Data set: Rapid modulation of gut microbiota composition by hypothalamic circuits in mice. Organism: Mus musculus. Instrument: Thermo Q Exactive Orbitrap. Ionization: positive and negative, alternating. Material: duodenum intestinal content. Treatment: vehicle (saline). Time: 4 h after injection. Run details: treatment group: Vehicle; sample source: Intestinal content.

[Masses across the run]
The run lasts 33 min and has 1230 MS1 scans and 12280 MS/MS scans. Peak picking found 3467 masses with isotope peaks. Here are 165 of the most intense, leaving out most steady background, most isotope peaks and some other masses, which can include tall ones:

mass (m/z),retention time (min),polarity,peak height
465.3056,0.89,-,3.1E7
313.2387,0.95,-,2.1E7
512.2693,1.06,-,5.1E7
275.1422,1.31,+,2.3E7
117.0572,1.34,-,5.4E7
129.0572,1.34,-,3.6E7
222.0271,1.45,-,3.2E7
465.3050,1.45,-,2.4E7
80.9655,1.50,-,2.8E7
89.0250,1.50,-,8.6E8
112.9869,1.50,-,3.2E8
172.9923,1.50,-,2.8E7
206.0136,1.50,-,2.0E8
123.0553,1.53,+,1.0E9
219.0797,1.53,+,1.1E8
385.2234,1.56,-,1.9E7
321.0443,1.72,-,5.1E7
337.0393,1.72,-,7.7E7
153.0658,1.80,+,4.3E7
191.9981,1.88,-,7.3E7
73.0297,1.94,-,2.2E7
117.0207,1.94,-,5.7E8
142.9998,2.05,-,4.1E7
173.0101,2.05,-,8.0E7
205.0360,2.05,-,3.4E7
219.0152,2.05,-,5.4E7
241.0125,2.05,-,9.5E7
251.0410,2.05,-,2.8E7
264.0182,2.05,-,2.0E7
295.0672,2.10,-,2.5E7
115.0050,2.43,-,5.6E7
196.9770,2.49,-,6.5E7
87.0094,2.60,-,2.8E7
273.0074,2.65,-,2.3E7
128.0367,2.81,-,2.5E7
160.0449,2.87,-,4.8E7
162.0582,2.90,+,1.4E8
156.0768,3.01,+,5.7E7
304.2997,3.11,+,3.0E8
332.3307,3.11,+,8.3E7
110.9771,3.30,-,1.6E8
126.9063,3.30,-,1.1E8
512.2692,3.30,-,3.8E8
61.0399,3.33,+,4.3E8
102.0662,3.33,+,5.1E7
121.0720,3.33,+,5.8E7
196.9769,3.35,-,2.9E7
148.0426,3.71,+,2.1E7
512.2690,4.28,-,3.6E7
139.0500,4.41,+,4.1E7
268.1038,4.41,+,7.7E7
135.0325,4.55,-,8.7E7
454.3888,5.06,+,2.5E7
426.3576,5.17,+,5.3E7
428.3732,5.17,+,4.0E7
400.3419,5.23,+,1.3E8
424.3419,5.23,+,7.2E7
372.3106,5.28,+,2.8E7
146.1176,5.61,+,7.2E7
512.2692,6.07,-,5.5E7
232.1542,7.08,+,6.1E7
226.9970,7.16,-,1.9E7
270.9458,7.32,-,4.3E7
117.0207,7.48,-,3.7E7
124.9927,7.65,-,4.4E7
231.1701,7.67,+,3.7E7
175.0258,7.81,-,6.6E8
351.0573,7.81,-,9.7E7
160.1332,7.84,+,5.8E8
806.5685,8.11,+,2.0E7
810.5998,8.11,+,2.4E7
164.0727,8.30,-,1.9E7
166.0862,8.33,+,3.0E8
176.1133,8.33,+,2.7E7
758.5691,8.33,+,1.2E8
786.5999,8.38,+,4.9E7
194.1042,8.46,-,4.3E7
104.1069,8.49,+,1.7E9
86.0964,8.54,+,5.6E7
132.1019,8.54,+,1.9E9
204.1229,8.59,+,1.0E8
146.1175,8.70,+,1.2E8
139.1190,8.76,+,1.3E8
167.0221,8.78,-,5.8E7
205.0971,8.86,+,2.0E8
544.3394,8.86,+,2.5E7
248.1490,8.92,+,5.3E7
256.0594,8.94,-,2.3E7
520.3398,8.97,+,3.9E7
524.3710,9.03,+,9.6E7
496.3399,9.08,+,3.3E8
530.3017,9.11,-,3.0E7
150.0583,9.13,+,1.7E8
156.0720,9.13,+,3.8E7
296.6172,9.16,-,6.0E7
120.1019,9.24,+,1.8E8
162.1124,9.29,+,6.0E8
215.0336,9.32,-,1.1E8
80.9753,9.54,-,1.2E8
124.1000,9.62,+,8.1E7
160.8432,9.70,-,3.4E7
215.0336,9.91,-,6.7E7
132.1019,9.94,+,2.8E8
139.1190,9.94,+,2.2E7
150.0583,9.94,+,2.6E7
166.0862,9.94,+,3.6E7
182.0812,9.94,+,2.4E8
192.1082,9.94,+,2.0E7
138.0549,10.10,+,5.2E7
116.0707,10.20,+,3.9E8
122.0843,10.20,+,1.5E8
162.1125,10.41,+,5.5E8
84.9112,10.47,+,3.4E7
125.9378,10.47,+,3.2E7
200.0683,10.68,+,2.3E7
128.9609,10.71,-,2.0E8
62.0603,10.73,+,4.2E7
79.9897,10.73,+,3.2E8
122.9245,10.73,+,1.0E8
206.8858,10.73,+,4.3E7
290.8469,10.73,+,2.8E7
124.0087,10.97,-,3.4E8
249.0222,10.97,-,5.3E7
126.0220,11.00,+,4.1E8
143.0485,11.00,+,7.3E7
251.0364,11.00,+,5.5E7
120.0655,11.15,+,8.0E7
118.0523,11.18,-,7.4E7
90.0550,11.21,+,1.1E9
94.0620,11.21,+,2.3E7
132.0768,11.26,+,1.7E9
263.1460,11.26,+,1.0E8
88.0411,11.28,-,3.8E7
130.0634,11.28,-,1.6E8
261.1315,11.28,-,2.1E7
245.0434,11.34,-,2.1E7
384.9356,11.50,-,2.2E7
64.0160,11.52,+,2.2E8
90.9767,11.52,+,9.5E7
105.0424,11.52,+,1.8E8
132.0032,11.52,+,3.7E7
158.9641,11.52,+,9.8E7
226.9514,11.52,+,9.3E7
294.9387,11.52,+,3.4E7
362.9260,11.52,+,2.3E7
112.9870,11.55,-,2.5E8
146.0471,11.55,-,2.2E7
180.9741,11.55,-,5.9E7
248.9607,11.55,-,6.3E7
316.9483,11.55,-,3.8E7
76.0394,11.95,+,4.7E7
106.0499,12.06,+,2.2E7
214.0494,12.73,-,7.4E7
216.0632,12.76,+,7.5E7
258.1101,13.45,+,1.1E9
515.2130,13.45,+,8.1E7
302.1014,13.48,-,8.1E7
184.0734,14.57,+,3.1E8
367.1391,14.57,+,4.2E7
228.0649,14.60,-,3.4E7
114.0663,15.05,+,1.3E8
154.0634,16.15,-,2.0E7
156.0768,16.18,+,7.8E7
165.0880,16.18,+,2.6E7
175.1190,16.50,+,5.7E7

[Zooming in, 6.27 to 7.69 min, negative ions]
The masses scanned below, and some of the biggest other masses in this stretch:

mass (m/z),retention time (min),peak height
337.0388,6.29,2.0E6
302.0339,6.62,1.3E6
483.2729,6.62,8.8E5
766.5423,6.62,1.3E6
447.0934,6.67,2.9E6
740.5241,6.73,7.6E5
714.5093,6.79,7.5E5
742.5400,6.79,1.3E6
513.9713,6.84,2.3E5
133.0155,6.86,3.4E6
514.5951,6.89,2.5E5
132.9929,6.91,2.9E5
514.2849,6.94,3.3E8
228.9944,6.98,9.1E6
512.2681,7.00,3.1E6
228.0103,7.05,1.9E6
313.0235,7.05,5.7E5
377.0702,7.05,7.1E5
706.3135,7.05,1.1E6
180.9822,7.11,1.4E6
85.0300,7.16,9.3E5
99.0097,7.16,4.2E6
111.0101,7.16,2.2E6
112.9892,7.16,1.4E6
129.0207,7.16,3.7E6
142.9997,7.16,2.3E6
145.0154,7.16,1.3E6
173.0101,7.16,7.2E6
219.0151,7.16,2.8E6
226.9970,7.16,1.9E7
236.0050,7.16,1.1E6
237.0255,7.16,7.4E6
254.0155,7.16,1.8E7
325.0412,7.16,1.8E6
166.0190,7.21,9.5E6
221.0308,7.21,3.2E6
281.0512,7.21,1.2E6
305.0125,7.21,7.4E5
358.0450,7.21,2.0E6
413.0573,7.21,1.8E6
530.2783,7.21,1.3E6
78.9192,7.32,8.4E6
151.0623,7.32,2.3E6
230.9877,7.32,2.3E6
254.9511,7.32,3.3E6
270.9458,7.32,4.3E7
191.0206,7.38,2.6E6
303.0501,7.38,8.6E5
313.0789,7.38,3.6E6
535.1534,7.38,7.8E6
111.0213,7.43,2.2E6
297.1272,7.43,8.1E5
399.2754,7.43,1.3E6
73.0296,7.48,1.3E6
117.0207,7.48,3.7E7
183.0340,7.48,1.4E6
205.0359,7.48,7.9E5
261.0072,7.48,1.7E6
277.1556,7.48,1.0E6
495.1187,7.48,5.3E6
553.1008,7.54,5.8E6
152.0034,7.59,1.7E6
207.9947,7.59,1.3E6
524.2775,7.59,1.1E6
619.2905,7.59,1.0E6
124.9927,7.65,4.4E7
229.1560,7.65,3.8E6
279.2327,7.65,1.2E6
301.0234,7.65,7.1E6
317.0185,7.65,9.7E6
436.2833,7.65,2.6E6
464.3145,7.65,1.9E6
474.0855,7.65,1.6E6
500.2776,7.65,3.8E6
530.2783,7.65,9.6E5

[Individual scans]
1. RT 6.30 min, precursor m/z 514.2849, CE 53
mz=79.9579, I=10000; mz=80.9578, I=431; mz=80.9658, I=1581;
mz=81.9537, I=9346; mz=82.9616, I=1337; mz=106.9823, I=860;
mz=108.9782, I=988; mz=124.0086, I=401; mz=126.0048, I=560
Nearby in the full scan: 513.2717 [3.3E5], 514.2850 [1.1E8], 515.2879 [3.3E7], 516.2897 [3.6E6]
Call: Likely formula C26H45NO7S ([M-H]-, ion C26H44NO7S-).
Peak assignments:
- 126.0048 CH4NO6-
- 80.9658 HO3S-
Possible structures for C26H45NO7S [M-H]- (probability):
- taurohyocholic acid, CC(CCC(=O)NCCS(=O)(=O)O)C1CCC2C3C(O)C(O)C4CC(O)CCC4(C)C3CCC12C, p=7%
- Taurocholic acid, CC(CCC(=O)NCCS(=O)(=O)O)C1CCC2C3C(O)CC4CC(O)CCC4(C)C3CC(O)C12C, p=6%
- CC(CCC(=O)NCCS(=O)(=O)O)C1CCC2C3(O)CCC4CC(O)CCC4(C)C3CC(O)C12C, p=4%
- other, p=83%

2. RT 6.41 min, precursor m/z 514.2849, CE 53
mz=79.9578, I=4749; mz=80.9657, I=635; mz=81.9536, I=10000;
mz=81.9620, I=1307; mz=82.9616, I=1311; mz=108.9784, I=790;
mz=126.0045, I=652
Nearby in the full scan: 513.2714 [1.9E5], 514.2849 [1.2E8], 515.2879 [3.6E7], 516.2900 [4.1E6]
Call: Tentative composition C26H44NO7S-. Some main peaks are unassigned, so the spectrum may be mixed.

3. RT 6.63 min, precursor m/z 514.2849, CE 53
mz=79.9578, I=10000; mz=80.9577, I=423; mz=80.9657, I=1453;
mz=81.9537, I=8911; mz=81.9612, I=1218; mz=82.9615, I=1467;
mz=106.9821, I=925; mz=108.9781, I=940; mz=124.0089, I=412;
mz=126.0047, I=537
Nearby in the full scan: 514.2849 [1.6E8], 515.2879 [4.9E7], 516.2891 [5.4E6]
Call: [M-H]- of C26H45NO7S; probably Taurocholic acid, CC(CCC(=O)NCCS(=O)(=O)O)C1CCC2C3C(O)CC4CC(O)CCC4(C)C3CC(O)C12C or a near isomer. Some main peaks are unassigned, so the spectrum may be mixed.

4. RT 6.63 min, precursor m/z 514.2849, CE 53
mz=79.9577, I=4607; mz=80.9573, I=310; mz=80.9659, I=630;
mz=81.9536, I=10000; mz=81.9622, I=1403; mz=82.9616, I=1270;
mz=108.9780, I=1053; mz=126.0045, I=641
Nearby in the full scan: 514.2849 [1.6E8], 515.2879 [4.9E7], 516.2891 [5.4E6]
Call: Tentative composition C26H44NO7S-. Some main peaks are unassigned, so the spectrum may be mixed.

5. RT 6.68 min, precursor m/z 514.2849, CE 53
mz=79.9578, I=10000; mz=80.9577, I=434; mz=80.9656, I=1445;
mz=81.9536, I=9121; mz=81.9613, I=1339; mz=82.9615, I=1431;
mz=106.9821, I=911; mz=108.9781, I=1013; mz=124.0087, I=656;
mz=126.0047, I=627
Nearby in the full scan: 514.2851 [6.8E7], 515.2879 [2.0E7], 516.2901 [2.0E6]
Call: Likely formula C26H45NO7S ([M-H]-, ion C26H44NO7S-).
Peak assignments:
- 126.0047 CH4NO6-
- 80.9656 HO3S-
Possible structures for C26H45NO7S [M-H]- (probability):
- taurohyocholic acid, CC(CCC(=O)NCCS(=O)(=O)O)C1CCC2C3C(O)C(O)C4CC(O)CCC4(C)C3CCC12C, p=7%
- Taurocholic acid, CC(CCC(=O)NCCS(=O)(=O)O)C1CCC2C3C(O)CC4CC(O)CCC4(C)C3CC(O)C12C, p=6%
- CC(CCC(=O)NCCS(=O)(=O)O)C1CCC2C3(O)CCC4CC(O)CCC4(C)C3CC(O)C12C, p=4%
- other, p=83%

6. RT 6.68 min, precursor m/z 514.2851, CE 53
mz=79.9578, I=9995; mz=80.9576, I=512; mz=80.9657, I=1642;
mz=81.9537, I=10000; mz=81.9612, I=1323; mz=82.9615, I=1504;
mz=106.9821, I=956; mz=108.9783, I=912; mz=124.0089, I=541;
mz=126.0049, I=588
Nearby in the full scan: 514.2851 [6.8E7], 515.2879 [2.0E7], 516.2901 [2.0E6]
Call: Tentative composition C26H44NO7S-. Some main peaks are unassigned, so the spectrum may be mixed.

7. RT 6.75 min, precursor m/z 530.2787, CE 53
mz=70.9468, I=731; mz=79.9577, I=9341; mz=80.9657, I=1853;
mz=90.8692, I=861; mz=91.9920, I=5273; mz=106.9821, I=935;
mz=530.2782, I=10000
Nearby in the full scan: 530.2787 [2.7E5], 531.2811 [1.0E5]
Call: Likely formula C26H45NO8S ([M-H]-, ion C26H44NO8S-).
Peak assignments:
- 530.2782 C26H44NO8S- (precursor)
- 80.9657 HO3S-

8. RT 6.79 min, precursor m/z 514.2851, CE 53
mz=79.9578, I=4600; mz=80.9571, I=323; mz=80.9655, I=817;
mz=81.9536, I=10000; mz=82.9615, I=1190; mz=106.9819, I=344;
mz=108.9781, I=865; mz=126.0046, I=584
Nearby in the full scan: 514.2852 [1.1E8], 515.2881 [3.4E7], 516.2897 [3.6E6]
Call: Tentative composition C26H44NO7S-. Some main peaks are unassigned, so the spectrum may be mixed.

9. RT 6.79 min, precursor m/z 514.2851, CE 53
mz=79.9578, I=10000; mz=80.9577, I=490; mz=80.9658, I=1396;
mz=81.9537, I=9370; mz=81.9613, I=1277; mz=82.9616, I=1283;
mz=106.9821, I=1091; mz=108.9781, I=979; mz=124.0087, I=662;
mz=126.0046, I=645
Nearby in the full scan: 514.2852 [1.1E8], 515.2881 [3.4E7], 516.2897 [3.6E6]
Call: [M-H]- of C26H45NO7S; probably Taurocholic acid, CC(CCC(=O)NCCS(=O)(=O)O)C1CCC2C3C(O)CC4CC(O)CCC4(C)C3CC(O)C12C or a near isomer.

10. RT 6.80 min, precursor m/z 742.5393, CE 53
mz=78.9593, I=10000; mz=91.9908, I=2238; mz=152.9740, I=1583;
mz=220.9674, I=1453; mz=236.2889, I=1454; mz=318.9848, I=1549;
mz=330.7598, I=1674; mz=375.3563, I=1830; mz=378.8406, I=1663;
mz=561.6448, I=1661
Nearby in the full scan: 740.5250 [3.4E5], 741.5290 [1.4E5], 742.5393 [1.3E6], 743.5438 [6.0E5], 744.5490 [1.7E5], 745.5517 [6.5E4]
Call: Tentative composition C41H77NO8P-. Some main peaks are unassigned, so the spectrum may be mixed.

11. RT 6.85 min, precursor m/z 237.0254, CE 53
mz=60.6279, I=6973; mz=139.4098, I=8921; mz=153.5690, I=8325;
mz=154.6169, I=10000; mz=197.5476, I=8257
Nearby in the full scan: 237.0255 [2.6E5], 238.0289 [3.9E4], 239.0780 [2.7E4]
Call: Tentative composition C7H9O9-. This ion alone may not settle the call. Some main peaks are unassigned, so the spectrum may be mixed.

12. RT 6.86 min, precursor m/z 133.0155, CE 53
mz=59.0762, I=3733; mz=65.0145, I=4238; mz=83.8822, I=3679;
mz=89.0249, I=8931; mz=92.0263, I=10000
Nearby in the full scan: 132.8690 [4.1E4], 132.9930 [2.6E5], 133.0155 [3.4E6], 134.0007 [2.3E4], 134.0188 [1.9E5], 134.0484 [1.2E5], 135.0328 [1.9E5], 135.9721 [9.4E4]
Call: Tentative composition C5HN4O-. This scan alone may not settle the call. Some main peaks are unassigned, so the spectrum may be mixed.

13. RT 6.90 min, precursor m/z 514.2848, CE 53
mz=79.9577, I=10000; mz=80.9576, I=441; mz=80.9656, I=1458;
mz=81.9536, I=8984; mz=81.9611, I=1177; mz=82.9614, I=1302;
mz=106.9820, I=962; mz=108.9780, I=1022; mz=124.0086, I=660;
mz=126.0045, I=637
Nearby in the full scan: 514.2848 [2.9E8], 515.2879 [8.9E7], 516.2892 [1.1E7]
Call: Likely formula C26H45NO7S ([M-H]-, ion C26H44NO7S-).
Peak assignments:
- 126.0045 CH4NO6-
- 80.9656 HO3S-
Possible structures for C26H45NO7S [M-H]- (probability):
- taurohyocholic acid, CC(CCC(=O)NCCS(=O)(=O)O)C1CCC2C3C(O)C(O)C4CC(O)CCC4(C)C3CCC12C, p=7%
- Taurocholic acid, CC(CCC(=O)NCCS(=O)(=O)O)C1CCC2C3C(O)CC4CC(O)CCC4(C)C3CC(O)C12C, p=6%
- CC(CCC(=O)NCCS(=O)(=O)O)C1CCC2C3(O)CCC4CC(O)CCC4(C)C3CC(O)C12C, p=4%
- other, p=83%

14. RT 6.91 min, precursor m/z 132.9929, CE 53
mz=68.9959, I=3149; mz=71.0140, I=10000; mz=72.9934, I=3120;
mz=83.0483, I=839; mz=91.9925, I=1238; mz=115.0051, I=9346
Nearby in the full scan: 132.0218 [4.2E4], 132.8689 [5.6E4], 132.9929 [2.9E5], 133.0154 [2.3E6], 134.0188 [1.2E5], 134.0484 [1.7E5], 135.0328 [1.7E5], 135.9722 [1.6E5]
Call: By mass alone: 71.0140 C3H3O2-. The spectrum may be mixed.

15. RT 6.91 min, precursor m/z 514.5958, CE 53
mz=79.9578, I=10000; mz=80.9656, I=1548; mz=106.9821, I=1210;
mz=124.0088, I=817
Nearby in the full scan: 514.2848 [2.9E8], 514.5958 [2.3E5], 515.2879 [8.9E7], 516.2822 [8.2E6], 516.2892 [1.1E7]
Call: Likely inorganic or metal-containing ion. The spectrum may be mixed.

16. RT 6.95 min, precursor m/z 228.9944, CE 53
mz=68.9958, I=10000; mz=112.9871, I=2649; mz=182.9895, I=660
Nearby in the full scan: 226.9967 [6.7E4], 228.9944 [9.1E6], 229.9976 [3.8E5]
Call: Tentative composition C4H3F6O4-.
Peak assignments:
- 182.9895 C3HF6O2- (loss of CH2O2)
- 68.9958 CF3- (loss of C3H3F3O4)

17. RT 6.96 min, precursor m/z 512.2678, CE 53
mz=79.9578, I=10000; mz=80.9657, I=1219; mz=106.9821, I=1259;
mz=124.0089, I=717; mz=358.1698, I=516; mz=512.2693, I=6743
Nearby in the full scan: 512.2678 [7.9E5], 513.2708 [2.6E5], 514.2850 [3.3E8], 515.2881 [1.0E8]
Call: Likely formula C26H43NO7S ([M-H]-, ion C26H42NO7S-). Class: Steroids and steroid derivatives.
Peak assignments:
- 512.2693 C26H42NO7S- (precursor)
- 358.1698 C17H28NO5S- (loss of C9H14O2)
- 80.9657 HO3S-
Possible structures for C26H43NO7S [M-H]- (probability):
- CC(C=CC(=O)NCCS(=O)(=O)O)C1CCC2C3C(O)C(O)C4CC(O)CCC4(C)C3CCC12C, p=9%
- CC(CCC(=O)NCCS(=O)(=O)O)C1CCC2C3C(O)C=C4CC(O)CCC4(C)C3CC(O)C12C (in silico), p=4%
- other, p=87%

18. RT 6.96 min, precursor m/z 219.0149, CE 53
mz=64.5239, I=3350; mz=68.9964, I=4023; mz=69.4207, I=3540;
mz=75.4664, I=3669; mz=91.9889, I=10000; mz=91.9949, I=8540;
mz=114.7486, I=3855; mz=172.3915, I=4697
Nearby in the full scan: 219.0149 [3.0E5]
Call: Tentative composition C7H7O8-. This ion alone may not settle the call. Some main peaks are unassigned, so the spectrum may be mixed.

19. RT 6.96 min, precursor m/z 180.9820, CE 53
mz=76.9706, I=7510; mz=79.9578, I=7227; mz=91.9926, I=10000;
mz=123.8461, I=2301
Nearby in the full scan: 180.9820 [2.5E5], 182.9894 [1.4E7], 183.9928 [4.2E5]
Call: Likely inorganic or metal-containing ion. This scan alone may not settle the call.

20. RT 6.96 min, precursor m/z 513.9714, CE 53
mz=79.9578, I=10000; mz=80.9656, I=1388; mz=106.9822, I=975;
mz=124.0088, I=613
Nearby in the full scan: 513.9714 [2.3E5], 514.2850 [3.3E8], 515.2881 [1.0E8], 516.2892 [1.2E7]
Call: Likely inorganic or metal-containing ion. The spectrum may be mixed.

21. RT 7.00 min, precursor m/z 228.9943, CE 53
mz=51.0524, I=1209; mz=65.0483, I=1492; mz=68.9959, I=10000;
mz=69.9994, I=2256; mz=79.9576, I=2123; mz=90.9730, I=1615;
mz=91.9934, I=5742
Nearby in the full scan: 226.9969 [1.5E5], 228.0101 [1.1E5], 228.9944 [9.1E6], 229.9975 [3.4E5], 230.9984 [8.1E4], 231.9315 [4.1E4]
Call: The ion is C4H3F6O4-. This scan alone may not settle the call. Some main peaks are unassigned, so the spectrum may be mixed.

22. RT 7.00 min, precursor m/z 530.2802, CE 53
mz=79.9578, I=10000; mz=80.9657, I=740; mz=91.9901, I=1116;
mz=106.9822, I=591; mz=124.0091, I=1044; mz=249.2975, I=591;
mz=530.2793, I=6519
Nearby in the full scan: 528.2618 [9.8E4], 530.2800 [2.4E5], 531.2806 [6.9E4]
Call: Likely formula C26H45NO8S ([M-H]-, ion C26H44NO8S-). Class: Steroids and steroid derivatives.
Peak assignments:
- 530.2793 C26H44NO8S- (precursor)
- 80.9657 HO3S-

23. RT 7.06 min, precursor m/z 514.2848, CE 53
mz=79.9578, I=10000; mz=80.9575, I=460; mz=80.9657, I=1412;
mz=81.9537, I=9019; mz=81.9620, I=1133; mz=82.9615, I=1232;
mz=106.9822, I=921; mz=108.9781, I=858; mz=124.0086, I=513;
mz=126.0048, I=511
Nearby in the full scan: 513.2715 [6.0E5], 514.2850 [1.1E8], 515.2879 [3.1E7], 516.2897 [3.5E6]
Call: Likely formula C26H45NO7S ([M-H]-, ion C26H44NO7S-). Class: Steroids and steroid derivatives.
Peak assignments:
- 126.0048 CH4NO6-
- 80.9657 HO3S-
Possible structures for C26H45NO7S [M-H]- (probability):
- taurohyocholic acid, CC(CCC(=O)NCCS(=O)(=O)O)C1CCC2C3C(O)C(O)C4CC(O)CCC4(C)C3CCC12C, p=7%
- Taurocholic acid, CC(CCC(=O)NCCS(=O)(=O)O)C1CCC2C3C(O)CC4CC(O)CCC4(C)C3CC(O)C12C, p=6%
- CC(CCC(=O)NCCS(=O)(=O)O)C1CCC2C3(O)CCC4CC(O)CCC4(C)C3CC(O)C12C, p=4%
- other, p=83%

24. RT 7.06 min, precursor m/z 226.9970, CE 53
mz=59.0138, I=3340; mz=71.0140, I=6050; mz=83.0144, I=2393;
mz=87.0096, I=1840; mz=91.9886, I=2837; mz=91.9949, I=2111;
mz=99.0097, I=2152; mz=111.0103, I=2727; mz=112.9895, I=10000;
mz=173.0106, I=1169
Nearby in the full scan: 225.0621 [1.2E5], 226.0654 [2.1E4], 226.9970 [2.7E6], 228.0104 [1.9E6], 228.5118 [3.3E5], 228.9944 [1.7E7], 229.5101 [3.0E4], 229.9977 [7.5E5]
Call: This mass peaks at the same time as that of scan 11, and together they fit one molecule, C6H8O7, as [M+HCOO]- there and [M+Cl]- here. Going by this scan only: Reads as magnesium adduct ion (MgC8H8O4Cl-).

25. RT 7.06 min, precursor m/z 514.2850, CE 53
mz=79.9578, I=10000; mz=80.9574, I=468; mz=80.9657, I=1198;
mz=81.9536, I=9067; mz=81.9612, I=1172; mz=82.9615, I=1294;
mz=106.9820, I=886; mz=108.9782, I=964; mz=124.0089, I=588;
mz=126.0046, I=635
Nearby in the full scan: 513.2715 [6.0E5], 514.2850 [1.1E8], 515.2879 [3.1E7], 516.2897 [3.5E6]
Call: [M-H]- of C26H45NO7S; probably Taurocholic acid, CC(CCC(=O)NCCS(=O)(=O)O)C1CCC2C3C(O)CC4CC(O)CCC4(C)C3CC(O)C12C or a near isomer. Some main peaks are unassigned, so the spectrum may be mixed.

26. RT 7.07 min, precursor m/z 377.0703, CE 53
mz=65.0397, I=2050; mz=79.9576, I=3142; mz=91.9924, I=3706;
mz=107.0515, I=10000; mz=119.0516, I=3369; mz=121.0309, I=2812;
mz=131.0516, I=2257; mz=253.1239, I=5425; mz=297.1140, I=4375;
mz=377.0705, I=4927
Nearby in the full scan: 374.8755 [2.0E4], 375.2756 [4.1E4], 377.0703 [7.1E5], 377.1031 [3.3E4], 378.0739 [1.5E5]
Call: Tentative composition C18H17O7S-.

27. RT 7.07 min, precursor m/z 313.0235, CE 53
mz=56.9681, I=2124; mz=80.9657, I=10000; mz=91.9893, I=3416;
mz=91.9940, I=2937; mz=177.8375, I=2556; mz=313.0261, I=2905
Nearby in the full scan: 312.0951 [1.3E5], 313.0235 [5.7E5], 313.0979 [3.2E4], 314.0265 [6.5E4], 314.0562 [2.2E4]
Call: Likely inorganic or metal-containing ion.

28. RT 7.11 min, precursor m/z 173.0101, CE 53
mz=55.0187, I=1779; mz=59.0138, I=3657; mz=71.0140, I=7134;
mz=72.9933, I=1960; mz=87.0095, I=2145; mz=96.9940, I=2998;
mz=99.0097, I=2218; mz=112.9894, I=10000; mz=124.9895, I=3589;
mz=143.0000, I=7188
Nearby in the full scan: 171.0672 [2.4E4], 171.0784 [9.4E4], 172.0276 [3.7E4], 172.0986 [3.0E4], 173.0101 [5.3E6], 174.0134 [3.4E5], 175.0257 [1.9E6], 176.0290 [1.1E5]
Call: Comes out with scan 18, and the two masses fit one molecule, C6H6O6, as [M+HCOO]- there and [M-H]- here. Without that clue: Precursor loses CH2O to 143.0000, C2H4O2 to 112.9894, C2H2O3 to 99.0097, C3H2O3 to 87.0095. By mass alone: 72.9933 C2HO3-, 71.0140 C3H3O2-, 59.0138 C2H3O2-, 55.0187 C3H3O-.

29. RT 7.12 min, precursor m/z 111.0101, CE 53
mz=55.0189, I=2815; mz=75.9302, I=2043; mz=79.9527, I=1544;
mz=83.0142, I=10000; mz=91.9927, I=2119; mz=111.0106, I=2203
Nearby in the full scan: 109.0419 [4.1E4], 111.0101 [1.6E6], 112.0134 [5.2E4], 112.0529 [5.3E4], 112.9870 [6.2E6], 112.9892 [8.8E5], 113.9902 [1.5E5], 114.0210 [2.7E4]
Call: Precursor loses CO to 83.0142. By mass alone: 83.0142 C4H3O2-, 55.0189 C3H3O-.

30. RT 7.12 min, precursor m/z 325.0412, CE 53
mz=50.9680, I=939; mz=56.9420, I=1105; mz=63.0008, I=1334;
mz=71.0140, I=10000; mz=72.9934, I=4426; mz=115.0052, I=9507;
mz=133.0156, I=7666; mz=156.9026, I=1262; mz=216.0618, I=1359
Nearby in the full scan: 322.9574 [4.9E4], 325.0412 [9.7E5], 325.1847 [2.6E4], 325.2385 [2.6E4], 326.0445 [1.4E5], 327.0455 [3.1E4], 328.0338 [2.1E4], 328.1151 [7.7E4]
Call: By mass alone: 72.9934 C2HO3-, 71.0140 C3H3O2-.

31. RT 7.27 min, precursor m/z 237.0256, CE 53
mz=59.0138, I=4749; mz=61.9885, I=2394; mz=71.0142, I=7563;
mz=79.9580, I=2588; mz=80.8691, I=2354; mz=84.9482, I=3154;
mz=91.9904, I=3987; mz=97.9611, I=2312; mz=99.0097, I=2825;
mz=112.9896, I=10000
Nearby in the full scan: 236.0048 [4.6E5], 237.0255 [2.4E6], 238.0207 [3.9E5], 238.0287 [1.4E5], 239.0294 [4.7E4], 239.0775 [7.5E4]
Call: Tentative composition C7H9O9-. This ion alone may not settle the call. Some main peaks are unassigned, so the spectrum may be mixed.

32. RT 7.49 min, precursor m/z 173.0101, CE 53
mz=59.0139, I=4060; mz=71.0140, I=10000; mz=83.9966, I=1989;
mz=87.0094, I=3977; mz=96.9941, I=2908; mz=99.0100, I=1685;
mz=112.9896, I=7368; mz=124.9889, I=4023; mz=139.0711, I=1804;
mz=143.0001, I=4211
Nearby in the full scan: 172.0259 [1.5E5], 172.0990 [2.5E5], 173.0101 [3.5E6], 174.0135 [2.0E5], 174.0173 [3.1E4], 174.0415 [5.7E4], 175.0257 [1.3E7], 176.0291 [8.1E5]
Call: This mass peaks at the same time as that of scan 18, and the two masses fit one molecule, C6H6O6, as [M+HCOO]- there and [M-H]- here. So this ion is probably C6H5O6-.
Peak assignments:
- 96.9941 C4HO3- (loss of C2H4O3)
- 87.0094 C3H3O3- (loss of C3H2O3)
- 71.0140 C3H3O2- (loss of C3H2O4)
- 59.0139 C2H3O2- (loss of C4H2O4)

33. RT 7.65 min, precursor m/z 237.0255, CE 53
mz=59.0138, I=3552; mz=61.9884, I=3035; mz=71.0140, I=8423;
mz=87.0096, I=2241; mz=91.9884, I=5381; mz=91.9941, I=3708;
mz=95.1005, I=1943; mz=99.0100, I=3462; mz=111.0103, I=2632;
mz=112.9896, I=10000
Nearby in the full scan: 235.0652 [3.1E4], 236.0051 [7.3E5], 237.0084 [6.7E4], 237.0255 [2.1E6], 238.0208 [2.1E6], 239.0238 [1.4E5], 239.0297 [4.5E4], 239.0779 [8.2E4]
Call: Tentative composition C7H9O9-. This ion alone may not settle the call. Some main peaks are unassigned, so the spectrum may be mixed.

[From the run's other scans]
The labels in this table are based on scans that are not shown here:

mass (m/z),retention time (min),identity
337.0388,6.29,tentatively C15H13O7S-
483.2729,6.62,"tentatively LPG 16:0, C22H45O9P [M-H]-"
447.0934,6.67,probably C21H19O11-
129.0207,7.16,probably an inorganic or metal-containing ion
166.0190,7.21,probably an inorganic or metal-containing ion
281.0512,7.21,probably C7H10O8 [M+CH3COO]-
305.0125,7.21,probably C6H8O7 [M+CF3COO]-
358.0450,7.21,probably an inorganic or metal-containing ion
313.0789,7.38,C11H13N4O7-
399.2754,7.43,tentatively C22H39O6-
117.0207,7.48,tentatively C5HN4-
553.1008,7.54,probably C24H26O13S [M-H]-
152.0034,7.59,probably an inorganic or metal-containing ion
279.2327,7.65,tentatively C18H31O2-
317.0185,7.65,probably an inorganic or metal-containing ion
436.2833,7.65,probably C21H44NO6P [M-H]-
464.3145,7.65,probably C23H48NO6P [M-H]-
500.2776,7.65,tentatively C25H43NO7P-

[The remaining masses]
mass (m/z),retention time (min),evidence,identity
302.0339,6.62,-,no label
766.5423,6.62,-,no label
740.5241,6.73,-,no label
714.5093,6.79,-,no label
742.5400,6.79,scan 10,tentatively C41H77NO8P- (the spectrum may be mixed)
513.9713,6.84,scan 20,probably an inorganic or metal-containing ion
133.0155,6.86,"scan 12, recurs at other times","tentatively C5HN4O- (the spectrum may be mixed) (perhaps background, or a peak's tail)"
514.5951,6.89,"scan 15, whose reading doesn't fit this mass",no label
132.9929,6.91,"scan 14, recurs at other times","no label (perhaps background, or a peak's tail)"
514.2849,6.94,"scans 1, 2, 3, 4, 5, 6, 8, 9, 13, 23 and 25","likely Taurocholic acid or an isomer, C26H45NO7S [M-H]- (the spectrum may be mixed)"
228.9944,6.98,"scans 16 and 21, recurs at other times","tentatively C4H3F6O4- (perhaps background, or a peak's tail)"
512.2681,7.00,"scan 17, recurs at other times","probably C26H43NO7S [M-H]- (perhaps background, or a peak's tail)"
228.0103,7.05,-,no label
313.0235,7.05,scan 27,probably an inorganic or metal-containing ion
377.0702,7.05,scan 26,tentatively C18H17O7S-
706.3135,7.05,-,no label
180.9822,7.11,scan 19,probably an inorganic or metal-containing ion
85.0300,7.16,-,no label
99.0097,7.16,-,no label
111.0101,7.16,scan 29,no label
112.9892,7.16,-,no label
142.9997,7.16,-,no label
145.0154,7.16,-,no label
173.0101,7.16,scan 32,"C6H5O6-, which with 219.0151 and 236.0050 fits [M-H]- of C6H6O6"
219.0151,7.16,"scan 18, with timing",probably [M+HCOO]- of the molecule that gives 173.0101 (C6H6O6)
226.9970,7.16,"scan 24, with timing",probably [M+Cl]- of the molecule that gives 305.0125 (C6H8O7)
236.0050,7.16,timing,probably [M+NO3]- of the molecule that gives 173.0101 (C6H6O6)
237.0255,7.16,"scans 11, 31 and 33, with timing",probably [M+HCOO]- of the molecule that gives 305.0125 (C6H8O7)
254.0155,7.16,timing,probably [M+NO3]- of the molecule that gives 305.0125 (C6H8O7)
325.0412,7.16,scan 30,no label
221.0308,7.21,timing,probably [M-H]- of the molecule that gives 281.0512 (C7H10O8)
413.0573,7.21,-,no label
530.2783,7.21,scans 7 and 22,probably C26H45NO8S [M-H]-
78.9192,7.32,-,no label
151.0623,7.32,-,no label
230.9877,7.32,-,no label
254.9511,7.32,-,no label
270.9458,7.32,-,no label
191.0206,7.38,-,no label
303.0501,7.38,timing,probably [M+Cl]- of the molecule that gives 313.0789 (C10H12N4O5)
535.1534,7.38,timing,probably [2M-H]- of the molecule that gives 313.0789 (C10H12N4O5)
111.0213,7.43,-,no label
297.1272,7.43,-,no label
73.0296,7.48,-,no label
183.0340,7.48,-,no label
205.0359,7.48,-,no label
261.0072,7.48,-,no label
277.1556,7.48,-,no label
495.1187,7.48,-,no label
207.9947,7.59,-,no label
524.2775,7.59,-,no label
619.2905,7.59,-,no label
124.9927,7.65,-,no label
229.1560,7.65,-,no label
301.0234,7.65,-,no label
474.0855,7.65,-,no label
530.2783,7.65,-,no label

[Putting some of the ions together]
- At 7.16 min, 3 masses probably come from one molecule, C6H6O6: 173.0101 [M-H]-, 219.0151 [M+HCOO]- and 236.0050 [M+NO3]-.
- At 7.21 min, 2 masses probably come from one molecule, C7H10O8: 281.0512 [M+CH3COO]- and 221.0308 [M-H]-.
- At 7.21 min, 4 masses probably come from one molecule, C6H8O7: 305.0125 [M+CF3COO]-, 237.0255 [M+HCOO]-, 226.9970 [M+Cl]- and 254.0155 [M+NO3]-.
- At 7.38 min, 3 masses probably come from one molecule, C10H12N4O5: 313.0789 [M+HCOO]-, 303.0501 [M+Cl]- and 535.1534 [2M-H]-.